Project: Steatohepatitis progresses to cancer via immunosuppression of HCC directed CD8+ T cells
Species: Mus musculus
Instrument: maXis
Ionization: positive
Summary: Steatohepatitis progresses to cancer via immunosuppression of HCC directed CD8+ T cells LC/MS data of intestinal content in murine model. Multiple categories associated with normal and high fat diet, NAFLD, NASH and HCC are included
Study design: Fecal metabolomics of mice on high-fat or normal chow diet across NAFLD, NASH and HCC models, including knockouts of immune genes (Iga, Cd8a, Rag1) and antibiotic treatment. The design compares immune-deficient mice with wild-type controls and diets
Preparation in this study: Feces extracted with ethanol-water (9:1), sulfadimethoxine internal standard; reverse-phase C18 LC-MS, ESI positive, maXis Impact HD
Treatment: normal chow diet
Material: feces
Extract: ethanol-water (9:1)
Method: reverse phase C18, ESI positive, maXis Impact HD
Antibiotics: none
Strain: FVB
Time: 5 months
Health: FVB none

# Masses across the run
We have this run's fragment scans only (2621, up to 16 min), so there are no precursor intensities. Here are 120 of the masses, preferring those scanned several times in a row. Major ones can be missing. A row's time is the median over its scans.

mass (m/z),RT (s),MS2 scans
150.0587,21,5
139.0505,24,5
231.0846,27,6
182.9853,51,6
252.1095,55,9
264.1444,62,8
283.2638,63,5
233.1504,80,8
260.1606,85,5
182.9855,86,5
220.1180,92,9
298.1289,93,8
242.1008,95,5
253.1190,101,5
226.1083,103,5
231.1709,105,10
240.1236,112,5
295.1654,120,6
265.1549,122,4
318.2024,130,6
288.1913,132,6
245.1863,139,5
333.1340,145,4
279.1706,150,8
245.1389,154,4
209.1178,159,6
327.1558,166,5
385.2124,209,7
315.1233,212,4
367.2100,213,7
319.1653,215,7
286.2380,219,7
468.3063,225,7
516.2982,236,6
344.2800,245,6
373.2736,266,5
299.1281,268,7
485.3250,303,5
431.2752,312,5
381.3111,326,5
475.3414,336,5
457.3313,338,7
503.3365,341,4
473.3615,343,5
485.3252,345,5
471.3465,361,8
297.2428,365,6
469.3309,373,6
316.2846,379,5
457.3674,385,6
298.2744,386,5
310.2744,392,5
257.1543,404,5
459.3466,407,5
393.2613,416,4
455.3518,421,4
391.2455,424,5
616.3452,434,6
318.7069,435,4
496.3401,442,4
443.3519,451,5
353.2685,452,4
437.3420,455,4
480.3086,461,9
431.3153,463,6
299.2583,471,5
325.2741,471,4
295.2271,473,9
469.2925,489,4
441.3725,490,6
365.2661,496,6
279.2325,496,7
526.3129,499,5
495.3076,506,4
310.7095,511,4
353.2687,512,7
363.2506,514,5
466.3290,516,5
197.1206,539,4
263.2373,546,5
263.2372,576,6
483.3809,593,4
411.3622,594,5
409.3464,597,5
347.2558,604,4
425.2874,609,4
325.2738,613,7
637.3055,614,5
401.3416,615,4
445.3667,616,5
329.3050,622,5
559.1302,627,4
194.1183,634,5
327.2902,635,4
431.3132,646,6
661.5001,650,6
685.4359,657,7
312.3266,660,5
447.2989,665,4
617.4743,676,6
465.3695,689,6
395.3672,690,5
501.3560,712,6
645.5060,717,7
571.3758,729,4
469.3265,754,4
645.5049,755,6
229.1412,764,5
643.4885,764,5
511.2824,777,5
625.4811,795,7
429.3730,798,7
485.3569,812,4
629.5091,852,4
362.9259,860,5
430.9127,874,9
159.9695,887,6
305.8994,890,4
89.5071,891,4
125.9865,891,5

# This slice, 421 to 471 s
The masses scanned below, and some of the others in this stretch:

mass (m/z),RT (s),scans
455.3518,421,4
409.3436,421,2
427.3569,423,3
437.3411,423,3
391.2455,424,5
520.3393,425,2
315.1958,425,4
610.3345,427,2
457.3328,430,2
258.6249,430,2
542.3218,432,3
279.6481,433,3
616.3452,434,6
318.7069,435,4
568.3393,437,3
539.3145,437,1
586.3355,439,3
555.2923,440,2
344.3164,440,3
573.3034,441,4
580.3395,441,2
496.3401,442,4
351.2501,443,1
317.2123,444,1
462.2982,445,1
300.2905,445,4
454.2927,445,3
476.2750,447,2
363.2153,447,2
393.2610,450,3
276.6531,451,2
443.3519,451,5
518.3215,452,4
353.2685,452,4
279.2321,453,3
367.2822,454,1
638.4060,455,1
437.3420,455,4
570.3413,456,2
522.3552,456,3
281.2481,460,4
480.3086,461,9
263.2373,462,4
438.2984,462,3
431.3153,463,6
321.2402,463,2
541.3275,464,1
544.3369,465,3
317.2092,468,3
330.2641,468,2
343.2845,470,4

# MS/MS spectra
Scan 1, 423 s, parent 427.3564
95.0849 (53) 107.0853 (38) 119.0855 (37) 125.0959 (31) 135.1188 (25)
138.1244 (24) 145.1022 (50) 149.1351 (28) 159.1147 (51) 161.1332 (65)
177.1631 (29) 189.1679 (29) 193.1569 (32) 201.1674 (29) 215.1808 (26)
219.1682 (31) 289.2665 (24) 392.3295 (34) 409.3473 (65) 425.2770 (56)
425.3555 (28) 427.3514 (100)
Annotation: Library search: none. No formula scored well. Mass differences fit H2O to 409.3473. By mass alone: 161.1332 C12H17+, 119.0855 C9H11+, 107.0853 C8H11+, 95.0849 C7H11+.

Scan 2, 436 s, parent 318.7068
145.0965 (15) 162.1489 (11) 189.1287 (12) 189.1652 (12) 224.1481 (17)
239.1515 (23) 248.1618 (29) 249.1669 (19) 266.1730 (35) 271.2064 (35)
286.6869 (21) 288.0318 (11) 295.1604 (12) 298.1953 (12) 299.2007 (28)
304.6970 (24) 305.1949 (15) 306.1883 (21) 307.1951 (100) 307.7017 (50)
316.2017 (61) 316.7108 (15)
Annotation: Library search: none. No formula scored well.

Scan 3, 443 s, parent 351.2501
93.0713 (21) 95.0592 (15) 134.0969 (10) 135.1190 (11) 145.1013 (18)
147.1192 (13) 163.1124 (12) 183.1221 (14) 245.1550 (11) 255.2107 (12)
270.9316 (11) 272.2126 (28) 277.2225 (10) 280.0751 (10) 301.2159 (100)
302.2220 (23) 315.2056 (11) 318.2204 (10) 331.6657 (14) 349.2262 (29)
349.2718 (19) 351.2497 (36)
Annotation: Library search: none. No formula scored well. By mass alone: 145.1013 C11H13+, 134.0969 C9H12N+.

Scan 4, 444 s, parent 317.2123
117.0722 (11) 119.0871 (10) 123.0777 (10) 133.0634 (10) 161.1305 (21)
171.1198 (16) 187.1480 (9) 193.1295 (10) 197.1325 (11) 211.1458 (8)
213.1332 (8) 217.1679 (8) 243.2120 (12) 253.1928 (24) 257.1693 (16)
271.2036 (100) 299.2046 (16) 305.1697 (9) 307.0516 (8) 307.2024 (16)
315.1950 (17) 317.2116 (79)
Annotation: The ion is C20H29O3+. This scan alone may not settle the call.

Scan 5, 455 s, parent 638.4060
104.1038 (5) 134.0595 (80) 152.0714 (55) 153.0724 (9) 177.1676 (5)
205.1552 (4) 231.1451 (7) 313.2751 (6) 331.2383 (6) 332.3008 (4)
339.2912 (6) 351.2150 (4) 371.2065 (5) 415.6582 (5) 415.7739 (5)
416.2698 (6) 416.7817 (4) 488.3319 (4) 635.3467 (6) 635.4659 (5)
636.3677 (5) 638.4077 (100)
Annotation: Ion formula probably C38H56NO7+.
Possible structures for C38H55NO7 [M+H]+ (probability): CNc1ccccc1C(=O)OC1CC2(C)C(O)CC3(C)C(C(=O)CC4C5(C)CCC(O)C(C)(CO)C5CCC43C)C2CC1(C)C=O 0.08; CNc1ccccc1C(=O)OC1CC2(C)C(O)CC3(C)C4(C)CCC5C(C)(CO)C(O)CCC5(C)C4CC4OC43C2CC1(C)C=O 0.07; other 0.85
Peak assignments: 638.4077 = precursor; 488.3319 = C36H42N+; 371.2065 = C19H31O7+; 339.2912 = C21H39O3+; 313.2751 = C19H37O3+; 152.0714 = C8H10NO2+; 134.0595 = C8H8NO+

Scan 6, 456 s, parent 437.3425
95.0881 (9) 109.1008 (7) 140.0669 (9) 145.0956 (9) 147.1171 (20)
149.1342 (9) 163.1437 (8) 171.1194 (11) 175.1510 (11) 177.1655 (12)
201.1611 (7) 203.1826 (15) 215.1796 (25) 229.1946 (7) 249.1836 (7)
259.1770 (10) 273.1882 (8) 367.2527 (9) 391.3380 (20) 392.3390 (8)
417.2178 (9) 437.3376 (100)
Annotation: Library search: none. No formula scored well. Mass differences fit CH2O2 to 391.3380. By mass alone: 163.1437 C7H19N2O2+, 147.1171 C11H15+, 109.1008 C8H13+.

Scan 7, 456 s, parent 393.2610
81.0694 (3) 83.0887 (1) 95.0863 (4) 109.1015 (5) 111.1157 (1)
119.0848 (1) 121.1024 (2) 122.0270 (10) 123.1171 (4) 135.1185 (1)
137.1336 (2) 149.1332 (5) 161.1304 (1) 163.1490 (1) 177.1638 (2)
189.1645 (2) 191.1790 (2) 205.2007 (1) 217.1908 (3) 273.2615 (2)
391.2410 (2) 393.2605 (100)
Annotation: The ion is C21H38NaO5+. This ion alone may not settle the call.
Peak assignments: 393.2605 = precursor; 191.1790 = C14H23+; 189.1645 = C14H21+; 177.1638 = C13H21+; 163.1490 = C12H19+; 149.1332 = C11H17+; 137.1336 = C10H17+; 123.1171 = C9H15+; 119.0848 = C9H11+; 109.1015 = C8H13+; 95.0863 = C7H11+; 81.0694 = C6H9+

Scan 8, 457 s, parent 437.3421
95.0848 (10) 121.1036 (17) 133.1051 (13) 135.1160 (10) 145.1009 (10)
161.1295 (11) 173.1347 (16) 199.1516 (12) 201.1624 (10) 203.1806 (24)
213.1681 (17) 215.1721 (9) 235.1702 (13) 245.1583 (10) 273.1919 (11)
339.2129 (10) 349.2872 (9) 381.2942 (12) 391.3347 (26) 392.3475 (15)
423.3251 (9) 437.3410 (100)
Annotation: Ion formula probably C30H45O2+.

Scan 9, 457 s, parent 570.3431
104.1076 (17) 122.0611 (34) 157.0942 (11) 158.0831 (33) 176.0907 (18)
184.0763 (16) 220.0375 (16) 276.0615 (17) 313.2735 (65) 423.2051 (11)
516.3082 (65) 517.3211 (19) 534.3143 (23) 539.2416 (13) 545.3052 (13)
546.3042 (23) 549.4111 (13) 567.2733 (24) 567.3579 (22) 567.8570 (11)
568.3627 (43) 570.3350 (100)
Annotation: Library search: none. No formula scored well. By mass alone: 104.1076 C5H14NO+.

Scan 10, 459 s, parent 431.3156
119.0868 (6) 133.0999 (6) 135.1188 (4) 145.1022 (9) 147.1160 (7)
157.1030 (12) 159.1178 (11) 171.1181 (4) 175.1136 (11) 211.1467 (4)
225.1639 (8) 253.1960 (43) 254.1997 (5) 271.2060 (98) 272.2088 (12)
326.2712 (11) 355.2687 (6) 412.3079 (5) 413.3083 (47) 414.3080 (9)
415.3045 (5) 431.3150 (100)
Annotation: The ion is C27H43O4+. This scan alone may not settle the call.
Peak assignments: 431.3150 = precursor; 271.2060 = C19H27O+ (loss of C8H16O3); 253.1960 = C19H25+ (loss of C8H18O4); 225.1639 = C17H21+; 159.1178 = C12H15+; 147.1160 = C11H15+; 145.1022 = C11H13+

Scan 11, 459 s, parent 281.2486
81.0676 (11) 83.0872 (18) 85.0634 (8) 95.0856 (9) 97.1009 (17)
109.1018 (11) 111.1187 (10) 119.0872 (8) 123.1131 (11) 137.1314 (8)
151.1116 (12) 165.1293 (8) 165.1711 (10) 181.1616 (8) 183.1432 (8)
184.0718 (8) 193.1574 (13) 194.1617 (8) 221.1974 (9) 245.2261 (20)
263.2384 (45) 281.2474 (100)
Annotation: The ion is C18H33O2+.

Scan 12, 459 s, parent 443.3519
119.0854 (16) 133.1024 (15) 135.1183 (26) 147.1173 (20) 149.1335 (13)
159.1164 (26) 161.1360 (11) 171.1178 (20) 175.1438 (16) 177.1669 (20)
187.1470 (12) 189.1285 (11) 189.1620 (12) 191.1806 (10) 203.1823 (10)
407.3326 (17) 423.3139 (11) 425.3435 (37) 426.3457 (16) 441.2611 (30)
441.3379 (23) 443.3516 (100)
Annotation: The ion is C29H47O3+.

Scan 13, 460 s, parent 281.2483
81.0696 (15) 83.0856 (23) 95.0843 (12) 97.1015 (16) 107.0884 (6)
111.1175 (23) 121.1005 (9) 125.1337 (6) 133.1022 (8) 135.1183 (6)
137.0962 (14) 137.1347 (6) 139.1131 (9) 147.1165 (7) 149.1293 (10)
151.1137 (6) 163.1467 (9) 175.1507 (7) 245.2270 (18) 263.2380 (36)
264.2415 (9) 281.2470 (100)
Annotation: Likely formula C18H32O2 ([M+H]+, ion C18H33O2+). Class: Fatty Acyls.
Peak assignments: 281.2470 = precursor; 263.2380 = C18H31O+ (loss of H2O); 245.2270 = C18H29+ (loss of 2 H2O); 147.1165 = C11H15+; 137.0962 = C9H13O+ (loss of C9H20O); 133.1022 = C10H13+; 121.1005 = C9H13+ (loss of C9H20O2); 111.1175 = C8H15+ (loss of C10H18O2); 97.1015 = C7H13+ (loss of C11H20O2); 83.0856 = C6H11+ (loss of C12H22O2); 81.0696 = C6H9+

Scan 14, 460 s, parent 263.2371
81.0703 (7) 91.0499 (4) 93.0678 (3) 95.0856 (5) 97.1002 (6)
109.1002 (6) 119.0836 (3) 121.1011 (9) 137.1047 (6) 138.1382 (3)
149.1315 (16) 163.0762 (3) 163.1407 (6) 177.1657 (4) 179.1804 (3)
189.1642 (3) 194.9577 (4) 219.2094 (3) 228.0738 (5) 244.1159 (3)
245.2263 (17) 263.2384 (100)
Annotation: The ion is C18H31O+.

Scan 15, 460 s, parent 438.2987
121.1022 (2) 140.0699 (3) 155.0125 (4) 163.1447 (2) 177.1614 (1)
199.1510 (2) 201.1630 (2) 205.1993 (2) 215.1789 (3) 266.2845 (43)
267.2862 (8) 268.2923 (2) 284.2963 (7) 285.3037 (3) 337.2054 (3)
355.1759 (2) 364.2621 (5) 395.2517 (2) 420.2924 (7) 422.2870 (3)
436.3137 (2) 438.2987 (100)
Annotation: Tentatively the lipid LPE O-16:1 (C21H44NO6P, [M+H]+). This scan alone may not settle the call.
Peak assignments: 438.2987 = precursor; 364.2621 = C18H39NO4P+ (loss of C3H6O2); 284.2963 = C18H38NO+ (loss of C3H7O5P); 266.2845 = C18H36N+ (loss of C3H9O6P); 215.1789 = C16H23+; 140.0699 = C7H10NO2+

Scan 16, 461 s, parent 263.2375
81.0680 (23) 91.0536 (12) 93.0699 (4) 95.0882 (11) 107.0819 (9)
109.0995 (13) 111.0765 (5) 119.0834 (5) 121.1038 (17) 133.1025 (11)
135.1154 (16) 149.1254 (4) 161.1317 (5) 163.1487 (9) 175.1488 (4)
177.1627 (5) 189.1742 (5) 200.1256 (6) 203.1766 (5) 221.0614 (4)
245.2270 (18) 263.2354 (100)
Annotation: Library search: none. No formula scored well. Mass differences fit H2O to 245.2270. By mass alone: 163.1487 C12H19+, 93.0699 C7H9+.

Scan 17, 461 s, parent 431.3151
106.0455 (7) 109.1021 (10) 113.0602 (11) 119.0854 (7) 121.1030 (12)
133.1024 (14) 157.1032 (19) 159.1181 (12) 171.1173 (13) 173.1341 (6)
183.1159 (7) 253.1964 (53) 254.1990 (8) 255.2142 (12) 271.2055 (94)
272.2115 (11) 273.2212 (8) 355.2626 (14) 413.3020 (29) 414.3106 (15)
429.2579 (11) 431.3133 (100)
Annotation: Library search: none. No formula scored well. By mass alone: 171.1173 C13H15+, 119.0854 C9H11+, 113.0602 C6H9O2+.

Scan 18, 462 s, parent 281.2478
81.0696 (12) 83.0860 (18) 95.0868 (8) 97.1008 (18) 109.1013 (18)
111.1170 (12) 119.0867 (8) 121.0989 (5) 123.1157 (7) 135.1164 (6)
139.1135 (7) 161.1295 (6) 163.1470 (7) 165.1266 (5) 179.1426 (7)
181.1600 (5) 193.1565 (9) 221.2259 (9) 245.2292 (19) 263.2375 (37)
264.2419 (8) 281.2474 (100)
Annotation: Likely formula C18H32O2 ([M+H]+, ion C18H33O2+). Class: Fatty Acyls.
Peak assignments: 281.2474 = precursor; 263.2375 = C18H31O+ (loss of H2O); 221.2259 = C16H29+ (loss of C2H4O2); 179.1426 = C12H19O+ (loss of C6H14O); 135.1164 = C10H15+ (loss of C8H18O2); 119.0867 = C9H11+; 111.1170 = C8H15+ (loss of C10H18O2); 109.1013 = C8H13+ (loss of C10H20O2); 97.1008 = C7H13+ (loss of C11H20O2); 83.0860 = C6H11+ (loss of C12H22O2); 81.0696 = C6H9+

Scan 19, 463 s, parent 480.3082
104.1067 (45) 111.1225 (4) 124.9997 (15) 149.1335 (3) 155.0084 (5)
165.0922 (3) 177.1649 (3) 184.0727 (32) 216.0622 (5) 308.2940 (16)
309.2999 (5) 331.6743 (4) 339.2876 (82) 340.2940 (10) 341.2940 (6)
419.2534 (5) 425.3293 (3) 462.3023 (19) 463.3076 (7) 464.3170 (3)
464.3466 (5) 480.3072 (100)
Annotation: The ion is C23H47NO7P+. This scan alone may not settle the call.

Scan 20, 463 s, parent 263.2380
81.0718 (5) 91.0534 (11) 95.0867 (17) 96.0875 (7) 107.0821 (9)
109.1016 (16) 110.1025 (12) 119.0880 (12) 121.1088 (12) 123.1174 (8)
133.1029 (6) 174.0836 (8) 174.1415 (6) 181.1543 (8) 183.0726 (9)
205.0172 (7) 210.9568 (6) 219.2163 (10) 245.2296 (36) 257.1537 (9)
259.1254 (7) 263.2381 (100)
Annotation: The ion is C18H31O+. This scan alone may not settle the call.

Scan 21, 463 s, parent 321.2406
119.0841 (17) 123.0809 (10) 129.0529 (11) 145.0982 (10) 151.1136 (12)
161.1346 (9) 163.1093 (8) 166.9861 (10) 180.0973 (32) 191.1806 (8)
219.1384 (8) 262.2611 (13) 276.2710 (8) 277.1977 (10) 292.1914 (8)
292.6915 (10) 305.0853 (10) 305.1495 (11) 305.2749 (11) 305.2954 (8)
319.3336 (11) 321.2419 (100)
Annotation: Ion formula probably C20H33O3+. This scan alone may not settle the call.

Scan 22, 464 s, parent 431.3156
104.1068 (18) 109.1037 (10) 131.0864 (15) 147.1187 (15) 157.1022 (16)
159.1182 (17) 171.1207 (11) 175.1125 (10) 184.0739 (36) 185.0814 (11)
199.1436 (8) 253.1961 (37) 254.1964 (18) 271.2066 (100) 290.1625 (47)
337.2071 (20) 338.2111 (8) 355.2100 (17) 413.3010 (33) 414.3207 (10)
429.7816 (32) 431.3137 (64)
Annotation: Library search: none. No formula scored well. By mass alone: 157.1022 C12H13+, 131.0864 C10H11+, 104.1068 C5H14NO+.

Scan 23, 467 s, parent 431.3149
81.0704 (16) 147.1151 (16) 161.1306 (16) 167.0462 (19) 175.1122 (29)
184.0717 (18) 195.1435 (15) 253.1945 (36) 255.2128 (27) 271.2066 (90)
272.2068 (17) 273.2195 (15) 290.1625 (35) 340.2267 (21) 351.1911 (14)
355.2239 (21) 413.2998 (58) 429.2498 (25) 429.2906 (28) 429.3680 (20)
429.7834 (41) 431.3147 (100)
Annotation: The ion is C27H43O4+.

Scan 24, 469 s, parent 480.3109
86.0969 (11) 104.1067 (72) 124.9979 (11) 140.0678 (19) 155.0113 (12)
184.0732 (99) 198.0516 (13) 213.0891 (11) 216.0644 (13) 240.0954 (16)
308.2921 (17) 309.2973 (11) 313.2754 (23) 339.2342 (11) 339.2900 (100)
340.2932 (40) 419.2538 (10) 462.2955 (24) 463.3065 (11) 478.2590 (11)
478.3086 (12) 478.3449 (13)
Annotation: The ion is C23H47NO7P+. Class: Glycerophospholipids. This scan alone may not settle the call.
Peak assignments: 339.2900 = C21H39O3+ (loss of C2H8NO4P); 313.2754 = C19H37O3+ (loss of C4H10NO4P); 216.0644 = C5H15NO6P+; 213.0891 = C7H18O5P+; 184.0732 = C5H15NO4P+; 155.0113 = C3H8O5P+; 104.1067 = C5H14NO+; 86.0969 = C5H12N+

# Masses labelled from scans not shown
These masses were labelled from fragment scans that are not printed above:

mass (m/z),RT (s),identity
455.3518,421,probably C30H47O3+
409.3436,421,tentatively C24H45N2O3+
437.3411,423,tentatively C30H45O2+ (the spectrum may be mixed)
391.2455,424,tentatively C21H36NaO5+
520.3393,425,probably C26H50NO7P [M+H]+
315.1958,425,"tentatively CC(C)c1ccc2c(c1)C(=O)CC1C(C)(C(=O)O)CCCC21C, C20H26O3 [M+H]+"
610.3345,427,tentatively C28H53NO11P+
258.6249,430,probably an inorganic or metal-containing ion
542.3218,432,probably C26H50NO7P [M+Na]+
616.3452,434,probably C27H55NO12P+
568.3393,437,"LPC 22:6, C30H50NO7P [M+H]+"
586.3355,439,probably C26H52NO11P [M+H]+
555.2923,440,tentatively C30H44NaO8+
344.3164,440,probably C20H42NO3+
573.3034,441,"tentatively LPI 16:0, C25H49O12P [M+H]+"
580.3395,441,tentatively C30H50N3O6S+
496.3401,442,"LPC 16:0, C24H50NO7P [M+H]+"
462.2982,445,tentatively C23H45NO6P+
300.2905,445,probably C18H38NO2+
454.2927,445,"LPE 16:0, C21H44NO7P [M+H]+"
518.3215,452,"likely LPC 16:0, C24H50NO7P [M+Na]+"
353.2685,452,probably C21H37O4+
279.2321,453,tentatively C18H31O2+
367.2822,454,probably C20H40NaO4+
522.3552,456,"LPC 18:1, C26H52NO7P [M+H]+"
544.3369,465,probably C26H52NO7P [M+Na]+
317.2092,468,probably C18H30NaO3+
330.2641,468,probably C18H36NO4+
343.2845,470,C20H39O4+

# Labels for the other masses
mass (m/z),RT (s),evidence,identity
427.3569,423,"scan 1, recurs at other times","not assigned (perhaps background, or a peak's tail)"
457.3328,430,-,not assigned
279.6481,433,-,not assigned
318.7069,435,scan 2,not assigned
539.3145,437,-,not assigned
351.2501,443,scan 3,not assigned
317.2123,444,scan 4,probably C20H29O3+
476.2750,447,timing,probably [M+Na]+ of the molecule that gives 454.2927 (LPE 16:0)
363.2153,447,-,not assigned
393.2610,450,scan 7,probably C21H38NaO5+
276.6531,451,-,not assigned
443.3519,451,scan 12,probably C29H47O3+
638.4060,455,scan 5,tentatively C38H56NO7+
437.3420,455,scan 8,tentatively C30H45O2+
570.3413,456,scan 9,not assigned
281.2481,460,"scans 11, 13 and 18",probably C18H32O2 [M+H]+
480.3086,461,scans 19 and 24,probably C23H47NO7P+
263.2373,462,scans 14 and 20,probably C18H31O+
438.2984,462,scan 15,"tentatively LPE O-16:1, C21H44NO6P [M+H]+"
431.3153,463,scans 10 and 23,probably C27H43O4+
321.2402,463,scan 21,tentatively C20H33O3+
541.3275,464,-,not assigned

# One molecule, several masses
- At 445 s, 2 masses probably come from one molecule, LPE 16:0 (C21H44NO7P): 454.2927 [M+H]+ and 476.2750 [M+Na]+.